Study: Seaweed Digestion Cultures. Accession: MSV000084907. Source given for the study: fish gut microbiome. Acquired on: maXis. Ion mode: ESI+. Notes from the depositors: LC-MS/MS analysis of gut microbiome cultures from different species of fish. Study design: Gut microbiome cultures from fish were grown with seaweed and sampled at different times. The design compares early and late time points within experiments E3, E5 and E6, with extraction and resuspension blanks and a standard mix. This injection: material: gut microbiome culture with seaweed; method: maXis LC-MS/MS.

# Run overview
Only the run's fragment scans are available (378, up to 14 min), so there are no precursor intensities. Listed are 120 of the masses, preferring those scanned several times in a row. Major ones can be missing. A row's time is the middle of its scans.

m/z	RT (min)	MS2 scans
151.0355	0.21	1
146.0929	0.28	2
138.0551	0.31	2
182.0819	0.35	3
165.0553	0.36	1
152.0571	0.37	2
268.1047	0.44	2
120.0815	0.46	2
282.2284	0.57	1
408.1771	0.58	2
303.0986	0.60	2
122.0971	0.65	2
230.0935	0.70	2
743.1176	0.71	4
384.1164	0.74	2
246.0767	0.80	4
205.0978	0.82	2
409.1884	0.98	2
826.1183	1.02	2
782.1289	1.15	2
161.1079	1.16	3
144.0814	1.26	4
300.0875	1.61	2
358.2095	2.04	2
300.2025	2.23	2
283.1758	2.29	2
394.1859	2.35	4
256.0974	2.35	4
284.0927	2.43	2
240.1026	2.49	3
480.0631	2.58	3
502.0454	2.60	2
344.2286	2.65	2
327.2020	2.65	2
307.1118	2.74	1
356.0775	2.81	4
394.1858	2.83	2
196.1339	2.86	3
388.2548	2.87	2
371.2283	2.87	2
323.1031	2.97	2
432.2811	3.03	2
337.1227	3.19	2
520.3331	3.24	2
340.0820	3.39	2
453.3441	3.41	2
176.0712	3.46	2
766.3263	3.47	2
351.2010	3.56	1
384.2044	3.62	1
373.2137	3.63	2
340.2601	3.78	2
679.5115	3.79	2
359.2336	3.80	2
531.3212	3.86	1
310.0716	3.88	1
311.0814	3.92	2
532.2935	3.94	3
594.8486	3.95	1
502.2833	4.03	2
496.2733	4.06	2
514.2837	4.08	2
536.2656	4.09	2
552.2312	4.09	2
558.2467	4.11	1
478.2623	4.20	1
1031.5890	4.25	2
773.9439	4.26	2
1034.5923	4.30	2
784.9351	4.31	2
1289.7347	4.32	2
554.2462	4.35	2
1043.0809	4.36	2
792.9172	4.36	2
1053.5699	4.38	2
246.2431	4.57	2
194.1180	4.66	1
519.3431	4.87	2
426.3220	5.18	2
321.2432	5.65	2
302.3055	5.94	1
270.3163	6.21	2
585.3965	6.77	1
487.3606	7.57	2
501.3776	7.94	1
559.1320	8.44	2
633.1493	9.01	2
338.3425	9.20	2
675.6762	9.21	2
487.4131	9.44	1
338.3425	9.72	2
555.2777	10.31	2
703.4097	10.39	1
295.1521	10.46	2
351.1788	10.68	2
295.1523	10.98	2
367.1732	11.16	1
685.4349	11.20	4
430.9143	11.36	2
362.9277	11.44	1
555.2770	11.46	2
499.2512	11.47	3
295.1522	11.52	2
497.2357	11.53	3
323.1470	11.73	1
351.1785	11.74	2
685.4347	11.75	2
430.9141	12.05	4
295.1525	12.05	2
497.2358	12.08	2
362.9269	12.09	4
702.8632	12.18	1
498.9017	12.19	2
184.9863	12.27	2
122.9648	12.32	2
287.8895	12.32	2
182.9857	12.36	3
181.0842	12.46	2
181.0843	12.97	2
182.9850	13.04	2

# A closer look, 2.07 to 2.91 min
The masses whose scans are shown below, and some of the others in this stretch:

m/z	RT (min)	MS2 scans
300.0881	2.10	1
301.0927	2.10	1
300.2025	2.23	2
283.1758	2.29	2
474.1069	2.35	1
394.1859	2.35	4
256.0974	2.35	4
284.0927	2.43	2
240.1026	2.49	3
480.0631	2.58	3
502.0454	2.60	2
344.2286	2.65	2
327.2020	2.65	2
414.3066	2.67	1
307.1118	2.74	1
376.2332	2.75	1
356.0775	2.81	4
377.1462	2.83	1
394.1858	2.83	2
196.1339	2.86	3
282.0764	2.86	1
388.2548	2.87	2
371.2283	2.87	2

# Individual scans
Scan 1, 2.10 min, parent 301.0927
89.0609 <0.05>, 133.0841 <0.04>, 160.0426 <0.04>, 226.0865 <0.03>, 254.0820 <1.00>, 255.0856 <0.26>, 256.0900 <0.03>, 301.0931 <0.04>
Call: Formula candidates: C14H13N4O4+ 0.10. Small ions: 89.0609 C4H9O2+.

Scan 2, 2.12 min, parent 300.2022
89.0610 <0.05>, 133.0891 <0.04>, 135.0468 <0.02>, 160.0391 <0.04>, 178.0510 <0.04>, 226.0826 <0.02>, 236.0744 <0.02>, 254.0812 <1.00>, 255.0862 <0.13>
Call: Tentative composition C12H30NO7+. This spectrum alone may not be enough to confirm it. Much of the strong signal is not assigned to this ion.

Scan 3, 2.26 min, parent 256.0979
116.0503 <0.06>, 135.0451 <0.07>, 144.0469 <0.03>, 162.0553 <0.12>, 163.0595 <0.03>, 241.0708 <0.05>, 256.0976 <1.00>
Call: Likely formula C15H13NO3 ([M+H]+, ion C15H14NO3+). (p = 0.85).
Annotated peaks: 256.0976 = C15H14NO3+ (precursor) | 162.0553 = C9H8NO2+ (C6H6O lost) | 135.0451 = C8H7O2+ | 116.0503 = C8H6N+
Structure candidates for C15H13NO3 [M+H]+, most likely first: Oc1ccc(C2=NCCc3cc(O)c(O)cc32)cc1 (in silico) (0.18) | 3-(4-hydroxyphenyl)-2-methyl-2H-1,4-benzoxazin-7-ol, CC1Oc2cc(O)ccc2N=C1c1ccc(O)cc1 (0.04) | something else (0.78)

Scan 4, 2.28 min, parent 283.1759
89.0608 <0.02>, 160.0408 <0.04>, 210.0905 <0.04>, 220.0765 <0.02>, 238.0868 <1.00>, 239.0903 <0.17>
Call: The ion is C12H27O7+. This ion alone may not settle the call. Much of the strong signal is not assigned to this ion.

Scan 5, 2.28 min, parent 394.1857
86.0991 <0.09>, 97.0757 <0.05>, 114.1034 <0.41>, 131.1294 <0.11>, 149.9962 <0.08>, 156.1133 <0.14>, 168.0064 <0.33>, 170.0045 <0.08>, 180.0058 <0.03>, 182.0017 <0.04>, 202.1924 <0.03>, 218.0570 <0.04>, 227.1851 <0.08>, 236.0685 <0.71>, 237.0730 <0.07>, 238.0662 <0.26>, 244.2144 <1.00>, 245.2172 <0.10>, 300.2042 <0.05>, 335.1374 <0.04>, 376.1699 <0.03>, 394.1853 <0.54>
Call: Small ions: 156.1133 C7H14N3O+, 131.1294 C5H15N4+.

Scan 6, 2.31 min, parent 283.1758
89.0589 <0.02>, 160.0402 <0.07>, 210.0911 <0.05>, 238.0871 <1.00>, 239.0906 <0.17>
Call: The ion is C12H27O7+. This ion alone may not settle the call. Much of the strong signal is not assigned to this ion.

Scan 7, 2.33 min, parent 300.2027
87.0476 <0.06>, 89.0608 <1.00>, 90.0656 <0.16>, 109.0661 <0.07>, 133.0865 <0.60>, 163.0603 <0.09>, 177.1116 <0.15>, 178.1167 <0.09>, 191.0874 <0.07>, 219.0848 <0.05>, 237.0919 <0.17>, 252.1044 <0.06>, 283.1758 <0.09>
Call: [M+NH4]+ of C12H26O7, probably Hexaethylene glycol, OCCOCCOCCOCCOCCOCCO. (p = 0.88). Likely class: Organooxygen compounds.
Annotated peaks: 283.1758 = C12H27O7+ (NH3 lost) | 163.0603 = C6H11O5+ | 133.0865 = C6H13O3+ (piece *CCOCCOCCO) | 109.0661 = C7H9O+ | 89.0608 = C4H9O2+ (piece *CCOCCO)
Structure candidates for C12H26O7 [M+NH4]+, most likely first: Hexaethylene glycol, OCCOCCOCCOCCOCCOCCO (0.88) | something else (0.12)

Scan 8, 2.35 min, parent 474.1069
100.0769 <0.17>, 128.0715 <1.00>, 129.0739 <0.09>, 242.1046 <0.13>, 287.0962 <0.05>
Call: Formula candidates: C19H24NO11S+ 0.15. Small ions: 128.0715 C6H10NO2+, 100.0769 C5H10NO+.

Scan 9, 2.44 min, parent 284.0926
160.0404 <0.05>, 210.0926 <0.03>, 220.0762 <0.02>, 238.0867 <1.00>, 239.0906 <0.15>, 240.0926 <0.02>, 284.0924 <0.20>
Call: Likely formula C16H13NO4 ([M+H]+, ion C16H14NO4+). (p = 0.92).
Annotated peaks: 284.0924 = C16H14NO4+ (precursor) | 238.0867 = C15H12NO2+ (CH2O2 lost) | 160.0404 = C9H6NO2+

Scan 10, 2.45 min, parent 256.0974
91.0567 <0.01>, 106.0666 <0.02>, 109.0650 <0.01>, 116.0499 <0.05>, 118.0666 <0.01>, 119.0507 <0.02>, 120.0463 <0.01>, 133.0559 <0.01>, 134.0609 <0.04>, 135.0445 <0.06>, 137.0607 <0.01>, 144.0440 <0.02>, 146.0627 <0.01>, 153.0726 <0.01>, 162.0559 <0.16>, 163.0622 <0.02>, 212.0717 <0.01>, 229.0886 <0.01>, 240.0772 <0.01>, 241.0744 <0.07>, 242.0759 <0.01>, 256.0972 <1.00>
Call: Likely formula C15H13NO3 ([M+H]+, ion C15H14NO3+). (p = 0.86).
Annotated peaks: 256.0972 = C15H14NO3+ (precursor) | 241.0744 = C14H11NO3+• | 212.0717 = C13H10NO2+ (C2H4O lost) | 162.0559 = C9H8NO2+ (C6H6O lost) | 144.0440 = C9H6NO+ | 137.0607 = C8H9O2+ | 135.0445 = C8H7O2+ | 134.0609 = C8H8NO+ | 118.0666 = C8H8N+ | 116.0499 = C8H6N+ | 109.0650 = C7H9O+
Structure candidates for C15H13NO3 [M+H]+, most likely first: Oc1ccc(C2=NCCc3cc(O)c(O)cc32)cc1 (in silico) (0.18) | 3-(4-hydroxyphenyl)-2-methyl-2H-1,4-benzoxazin-7-ol, CC1Oc2cc(O)ccc2N=C1c1ccc(O)cc1 (0.04) | something else (0.78)

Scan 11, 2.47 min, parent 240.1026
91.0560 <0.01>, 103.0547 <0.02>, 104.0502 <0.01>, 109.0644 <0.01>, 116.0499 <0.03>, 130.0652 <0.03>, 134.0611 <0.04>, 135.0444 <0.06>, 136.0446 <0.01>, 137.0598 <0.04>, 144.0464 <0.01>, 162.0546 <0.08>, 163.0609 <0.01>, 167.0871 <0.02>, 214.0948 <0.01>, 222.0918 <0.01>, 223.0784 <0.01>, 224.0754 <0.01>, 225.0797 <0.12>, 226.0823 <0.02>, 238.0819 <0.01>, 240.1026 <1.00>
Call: [M+H]+ of C15H13NO2; best candidate, uncertain: 1-phenyl-3,4-dihydroisoquinoline-6,7-diol, Oc1cc2c(cc1O)C(c1ccccc1)=NCC2. (p = 0.53).
Annotated peaks: 240.1026 = C15H14NO2+ (precursor) | 225.0797 = C14H11NO2+• | 222.0918 = C15H12NO+ (H2O lost) | 167.0871 = C13H11+ (C2H3NO2 lost) | 137.0598 = C8H9O2+ | 135.0444 = C8H7O2+ | 134.0611 = C8H8NO+ | 130.0652 = C9H8N+ | 116.0499 = C8H6N+ | 109.0644 = C7H9O+ | 104.0502 = C7H6N+ | 103.0547 = C8H7+
Structure candidates for C15H13NO2 [M+H]+, most likely first: 1-phenyl-3,4-dihydroisoquinoline-6,7-diol, Oc1cc2c(cc1O)C(c1ccccc1)=NCC2 (0.53) | 2-methyl-2-phenyl-1,4-benzoxazin-8-ol, CC1(c2ccccc2)C=Nc2cccc(O)c2O1 (0.03) | something else (0.44)

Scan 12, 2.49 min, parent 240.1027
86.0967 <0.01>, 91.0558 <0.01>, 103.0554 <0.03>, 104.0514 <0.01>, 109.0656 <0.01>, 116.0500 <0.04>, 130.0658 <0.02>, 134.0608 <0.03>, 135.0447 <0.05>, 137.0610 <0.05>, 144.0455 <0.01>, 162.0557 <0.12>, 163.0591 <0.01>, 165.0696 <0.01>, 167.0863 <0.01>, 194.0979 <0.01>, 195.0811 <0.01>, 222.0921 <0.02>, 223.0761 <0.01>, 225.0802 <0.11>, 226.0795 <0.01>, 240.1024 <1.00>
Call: [M+H]+ of C15H13NO2; best candidate, uncertain: 1-phenyl-3,4-dihydroisoquinoline-6,7-diol, Oc1cc2c(cc1O)C(c1ccccc1)=NCC2. (p = 0.53).
Annotated peaks: 240.1024 = C15H14NO2+ (precursor) | 225.0802 = C14H11NO2+• | 223.0761 = C15H11O2+ (NH3 lost) | 222.0921 = C15H12NO+ (H2O lost) | 195.0811 = C14H11O+ (CH3NO lost) | 194.0979 = C14H12N+ (CH2O2 lost) | 167.0863 = C13H11+ (C2H3NO2 lost) | 165.0696 = C13H9+ (C2H5NO2 lost) | 162.0557 = C9H8NO2+ (C6H6 lost) | 144.0455 = C9H6NO+ (C6H8O lost) | 137.0610 = C8H9O2+ | 135.0447 = C8H7O2+ | 134.0608 = C8H8NO+ | 130.0658 = C9H8N+ | 116.0500 = C8H6N+ | 109.0656 = C7H9O+ | 103.0554 = C8H7+
Structure candidates for C15H13NO2 [M+H]+, most likely first: 1-phenyl-3,4-dihydroisoquinoline-6,7-diol, Oc1cc2c(cc1O)C(c1ccccc1)=NCC2 (0.53) | 2-methyl-2-phenyl-1,4-benzoxazin-8-ol, CC1(c2ccccc2)C=Nc2cccc(O)c2O1 (0.03) | something else (0.44)

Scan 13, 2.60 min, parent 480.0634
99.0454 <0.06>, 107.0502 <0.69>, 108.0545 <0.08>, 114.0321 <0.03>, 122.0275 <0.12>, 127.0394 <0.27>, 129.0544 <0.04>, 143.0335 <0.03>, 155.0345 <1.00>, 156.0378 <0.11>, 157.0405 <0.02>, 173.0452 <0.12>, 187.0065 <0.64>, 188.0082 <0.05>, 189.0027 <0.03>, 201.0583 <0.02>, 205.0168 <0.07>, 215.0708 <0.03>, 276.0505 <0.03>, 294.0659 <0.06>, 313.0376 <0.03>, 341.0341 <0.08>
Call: Small ions: 107.0502 C7H7O+, 99.0454 C5H7O2+.

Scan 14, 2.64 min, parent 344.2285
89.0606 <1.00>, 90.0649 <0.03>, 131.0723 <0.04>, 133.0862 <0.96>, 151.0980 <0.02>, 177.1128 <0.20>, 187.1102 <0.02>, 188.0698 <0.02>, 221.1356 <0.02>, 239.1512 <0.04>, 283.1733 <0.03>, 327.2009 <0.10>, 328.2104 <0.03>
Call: Best structure, with high confidence: heptaethylene glycol, OCCOCCOCCOCCOCCOCCOCCO (C14H30O8, [M+NH4]+). (p = 0.95).
Annotated peaks: 327.2009 = C14H31O8+ (NH3 lost) | 239.1512 = C10H23O6+ (piece *OCCOCCOCCOCCOCCO) | 177.1128 = C8H17O4+ (piece *CCOCCOCCOCCO) | 133.0862 = C6H13O3+ (piece *CCOCCOCCO) | 89.0606 = C4H9O2+ (piece *CCOCCO)
Structure candidates for C14H30O8 [M+NH4]+, most likely first: heptaethylene glycol, OCCOCCOCCOCCOCCOCCOCCO (0.95) | something else (0.05)

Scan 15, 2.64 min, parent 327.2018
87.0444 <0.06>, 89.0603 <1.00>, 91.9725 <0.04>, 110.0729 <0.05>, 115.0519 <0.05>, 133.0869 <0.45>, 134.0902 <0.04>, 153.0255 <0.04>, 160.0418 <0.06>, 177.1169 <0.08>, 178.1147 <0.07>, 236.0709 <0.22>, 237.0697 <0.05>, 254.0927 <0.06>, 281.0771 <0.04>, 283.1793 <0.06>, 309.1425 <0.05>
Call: Elutes with scan 14, and the two masses fit one molecule, C14H30O8, as [M+NH4]+ there and [M+H]+ here. [M+H]+ of C14H30O8; best candidate, uncertain: heptaethylene glycol, OCCOCCOCCOCCOCCOCCOCCO. This ion alone may not settle the call. (p = 0.56).
Annotated peaks: 133.0869 = C6H13O3+ | 89.0603 = C4H9O2+ | 87.0444 = C4H7O2+

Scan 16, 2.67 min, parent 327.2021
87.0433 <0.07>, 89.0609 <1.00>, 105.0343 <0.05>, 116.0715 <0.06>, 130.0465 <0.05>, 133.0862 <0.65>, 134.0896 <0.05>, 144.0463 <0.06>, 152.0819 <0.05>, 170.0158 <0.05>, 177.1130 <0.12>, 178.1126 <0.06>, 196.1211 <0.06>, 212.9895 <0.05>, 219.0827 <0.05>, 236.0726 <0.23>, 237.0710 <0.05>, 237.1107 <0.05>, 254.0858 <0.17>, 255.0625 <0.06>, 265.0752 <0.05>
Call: Elutes with scan 14, and together they fit one molecule, C14H30O8, as [M+NH4]+ there and [M+H]+ here. [M+H]+ of C14H30O8; best candidate, uncertain: heptaethylene glycol, OCCOCCOCCOCCOCCOCCOCCO. This ion alone may not settle the call. (p = 0.55).
Annotated peaks: 177.1130 = C8H17O4+ | 133.0862 = C6H13O3+ | 105.0343 = C7H5O+ | 89.0609 = C4H9O2+

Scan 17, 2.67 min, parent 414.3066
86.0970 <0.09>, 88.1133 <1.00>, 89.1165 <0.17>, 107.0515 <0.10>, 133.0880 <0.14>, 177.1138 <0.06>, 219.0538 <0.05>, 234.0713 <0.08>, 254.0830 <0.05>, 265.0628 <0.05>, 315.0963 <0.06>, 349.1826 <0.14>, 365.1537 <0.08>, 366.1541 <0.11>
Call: Small ions: 88.1133 C5H14N+, 86.0970 C5H12N+.

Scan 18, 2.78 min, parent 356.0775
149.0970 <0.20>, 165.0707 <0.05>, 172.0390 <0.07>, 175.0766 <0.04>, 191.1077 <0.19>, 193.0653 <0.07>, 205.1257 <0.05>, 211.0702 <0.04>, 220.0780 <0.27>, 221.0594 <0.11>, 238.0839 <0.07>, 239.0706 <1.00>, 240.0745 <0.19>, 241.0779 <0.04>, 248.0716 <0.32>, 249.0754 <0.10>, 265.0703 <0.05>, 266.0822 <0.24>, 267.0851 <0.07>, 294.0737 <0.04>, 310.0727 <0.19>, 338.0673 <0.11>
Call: Losses from the precursor: H2O to 338.0673, CH2O2 to 310.0727. Small ions: 149.0970 C10H13O+.

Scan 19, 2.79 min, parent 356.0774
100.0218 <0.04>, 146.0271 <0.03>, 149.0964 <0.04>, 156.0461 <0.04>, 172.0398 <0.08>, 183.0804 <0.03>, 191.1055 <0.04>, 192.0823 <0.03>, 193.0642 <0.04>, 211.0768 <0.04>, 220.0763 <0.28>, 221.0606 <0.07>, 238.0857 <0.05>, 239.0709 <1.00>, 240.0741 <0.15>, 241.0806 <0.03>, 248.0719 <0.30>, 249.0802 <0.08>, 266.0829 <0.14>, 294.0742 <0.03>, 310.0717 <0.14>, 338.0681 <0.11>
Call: Formula candidates: C13H19NNaO7S+ 0.71. If right, neutral C13H19NO7S, [M+Na]+. Under C13H19NNaO7S+: assigned ions: 338.0681 C13H17NNaO6S+, 310.0717 C12H17NNaO5S+, 266.0829 C11H17NNaO3S+, 249.0802 C10H17O5S+, 248.0719 C11H15NNaO2S+, 239.0709 C10H16NaO3S+, 221.0606 C10H14NaO2S+, 220.0763 C10H15NNaOS+, 211.0768 C9H16NaO2S+, 172.0398 C10H6NO2+, 149.0964 C10H13O+. Losses from the precursor: H2O to 338.0681, CH2O2 to 310.0717.

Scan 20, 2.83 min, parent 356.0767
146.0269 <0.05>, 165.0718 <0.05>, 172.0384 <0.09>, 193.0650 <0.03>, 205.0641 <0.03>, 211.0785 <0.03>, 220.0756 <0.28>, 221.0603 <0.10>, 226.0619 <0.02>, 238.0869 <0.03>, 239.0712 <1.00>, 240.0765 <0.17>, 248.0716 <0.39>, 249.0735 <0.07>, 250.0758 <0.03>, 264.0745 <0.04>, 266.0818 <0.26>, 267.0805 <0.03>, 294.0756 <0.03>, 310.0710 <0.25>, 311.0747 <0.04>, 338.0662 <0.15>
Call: Losses from the precursor: H2O to 338.0662, CH2O2 to 310.0710.

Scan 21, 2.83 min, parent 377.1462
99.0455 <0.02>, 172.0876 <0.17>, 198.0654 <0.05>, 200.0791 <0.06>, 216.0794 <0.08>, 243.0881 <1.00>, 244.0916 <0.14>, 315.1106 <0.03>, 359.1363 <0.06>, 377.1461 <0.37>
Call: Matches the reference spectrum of Riboflavin. Formula C17H20N4O6, ion [M+H]+, structure Cc1cc2nc3c(=O)[nH]c(=O)nc-3n(CC(O)C(O)C(O)CO)c2cc1C.
Annotated peaks: 377.1461 = C17H21N4O6+ (precursor) | 359.1363 = C17H19N4O5+ (H2O lost) | 172.0876 = C10H10N3+

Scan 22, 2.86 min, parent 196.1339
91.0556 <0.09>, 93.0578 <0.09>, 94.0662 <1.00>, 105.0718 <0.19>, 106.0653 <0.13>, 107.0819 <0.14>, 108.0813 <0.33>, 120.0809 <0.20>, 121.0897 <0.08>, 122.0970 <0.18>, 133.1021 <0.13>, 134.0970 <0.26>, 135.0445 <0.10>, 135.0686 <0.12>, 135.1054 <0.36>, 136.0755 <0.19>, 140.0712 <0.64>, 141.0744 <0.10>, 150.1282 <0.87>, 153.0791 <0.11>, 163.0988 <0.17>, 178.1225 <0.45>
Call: The ion is C11H18NO2+. (p = 0.99).
Annotated peaks: 178.1225 = C11H16NO+ (H2O lost) | 153.0791 = C8H11NO2+• | 150.1282 = C10H16N+ (CH2O2 lost) | 140.0712 = C7H10NO2+ (C4H8 lost) | 136.0755 = C8H10NO+ (C3H8O lost) | 135.1054 = C9H13N+• | 135.0686 = C8H9NO+• | 134.0970 = C9H12N+ (C2H6O2 lost) | 133.1021 = C10H13+ (CH5NO2 lost) | 122.0970 = C8H12N+ (C3H6O2 lost) | 120.0809 = C8H10N+ (C3H8O2 lost) | 108.0813 = C7H10N+ (C4H8O2 lost) | 106.0653 = C7H8N+ (C4H10O2 lost) | 94.0662 = C6H8N+ | 91.0556 = C7H7+

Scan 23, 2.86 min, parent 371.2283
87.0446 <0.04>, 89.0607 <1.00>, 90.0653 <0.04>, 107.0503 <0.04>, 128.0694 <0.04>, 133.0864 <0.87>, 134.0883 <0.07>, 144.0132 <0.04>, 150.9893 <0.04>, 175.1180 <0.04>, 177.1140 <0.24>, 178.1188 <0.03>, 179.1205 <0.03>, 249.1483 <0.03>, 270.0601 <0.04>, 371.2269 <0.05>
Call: [M+H]+ of C16H34O9; best candidate, uncertain: Octaethylene glycol, OCCOCCOCCOCCOCCOCCOCCOCCO. This ion alone may not settle the call. (p = 0.53).
Annotated peaks: 371.2269 = C16H35O9+ (precursor) | 133.0864 = C6H13O3+ | 107.0503 = C7H7O+ | 89.0607 = C4H9O2+ | 87.0446 = C4H7O2+

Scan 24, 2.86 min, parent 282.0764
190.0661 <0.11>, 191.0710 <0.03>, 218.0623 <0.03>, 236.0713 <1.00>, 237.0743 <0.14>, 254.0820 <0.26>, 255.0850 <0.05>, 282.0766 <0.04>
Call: Likely formula C16H11NO4 ([M+H]+, ion C16H12NO4+). (p = 0.98).
Annotated peaks: 282.0766 = C16H12NO4+ (precursor) | 254.0820 = C15H12NO3+ (CO lost) | 236.0713 = C15H10NO2+ (CH2O2 lost) | 190.0661 = C14H8N+ (C2H4O4 lost)
Structure candidates for C16H11NO4 [M+H]+, most likely first: 8-hydroxy-4-oxo-5-phenyl-1H-quinoline-2-carboxylic acid, O=C(O)c1cc(=O)c2c(-c3ccccc3)ccc(O)c2[nH]1 (0.07) | 4-oxo-8-phenoxy-1H-quinoline-2-carboxylic acid, O=C(O)c1cc(=O)c2cccc(Oc3ccccc3)c2[nH]1 (0.04) | something else (0.89)

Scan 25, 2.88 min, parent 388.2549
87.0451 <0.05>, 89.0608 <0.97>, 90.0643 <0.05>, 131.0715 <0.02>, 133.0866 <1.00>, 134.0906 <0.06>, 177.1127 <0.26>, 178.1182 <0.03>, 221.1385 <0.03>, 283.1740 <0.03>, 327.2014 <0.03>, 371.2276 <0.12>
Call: Comes out with scan 23, and the two masses fit one molecule, C16H34O9, as [M+H]+ there and [M+NH4]+ here. [M+NH4]+ of C16H34O9, probably Octaethylene glycol, OCCOCCOCCOCCOCCOCCOCCOCCO. (p = 0.89). Likely class: Organooxygen compounds.
Annotated peaks: 371.2276 = C16H35O9+ (NH3 lost) | 177.1127 = C8H17O4+ (piece *CCOCCOCCOCCO) | 133.0866 = C6H13O3+ (piece *CCOCCOCCO) | 89.0608 = C4H9O2+ (piece *CCOCCO) | 87.0451 = C4H7O2+
Structure candidates for C16H34O9 [M+NH4]+, most likely first: Octaethylene glycol, OCCOCCOCCOCCOCCOCCOCCOCCO (0.89) | something else (0.11)

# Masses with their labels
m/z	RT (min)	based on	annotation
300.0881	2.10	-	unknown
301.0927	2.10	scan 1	unknown
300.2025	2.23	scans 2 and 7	likely Hexaethylene glycol, C12H26O7 [M+NH4]+, usually a lab contaminant
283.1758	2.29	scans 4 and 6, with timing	probably [M+H]+ of the molecule that gives 300.2025 (likely Hexaethylene glycol), usually a lab contaminant
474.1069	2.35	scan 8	unknown
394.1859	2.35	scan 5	unknown
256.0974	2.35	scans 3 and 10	probably C15H13NO3 [M+H]+
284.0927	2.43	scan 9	probably C16H13NO4 [M+H]+
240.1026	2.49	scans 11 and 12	tentatively 1-phenyl-3,4-dihydroisoquinoline-6,7-diol, C15H13NO2 [M+H]+
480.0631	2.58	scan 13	unknown
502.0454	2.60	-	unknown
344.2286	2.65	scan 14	heptaethylene glycol, C14H30O8 [M+NH4]+, usually a lab contaminant
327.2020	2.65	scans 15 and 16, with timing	probably [M+H]+ of the molecule that gives 344.2286 (heptaethylene glycol), usually a lab contaminant
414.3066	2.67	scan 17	unknown
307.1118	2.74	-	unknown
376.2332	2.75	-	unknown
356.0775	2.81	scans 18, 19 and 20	unknown
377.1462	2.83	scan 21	putatively Riboflavin, C17H20N4O6 [M+H]+
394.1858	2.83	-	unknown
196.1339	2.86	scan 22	C11H18NO2+
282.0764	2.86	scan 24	probably C16H11NO4 [M+H]+
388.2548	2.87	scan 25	likely Octaethylene glycol, C16H34O9 [M+NH4]+, usually a lab contaminant
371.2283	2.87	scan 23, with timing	probably [M+H]+ of the molecule that gives 388.2548 (likely Octaethylene glycol), usually a lab contaminant

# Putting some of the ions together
- At 2.23 min, 2 masses probably come from one molecule, likely Hexaethylene glycol (C12H26O7), usually a lab contaminant: 300.2025 [M+NH4]+ and 283.1758 [M+H]+.
- At 2.65 min, 2 masses probably come from one molecule, heptaethylene glycol (C14H30O8), usually a lab contaminant: 344.2286 [M+NH4]+ and 327.2020 [M+H]+.
- At 2.87 min, 2 masses probably come from one molecule, likely Octaethylene glycol (C16H34O9), usually a lab contaminant: 388.2548 [M+NH4]+ and 371.2283 [M+H]+.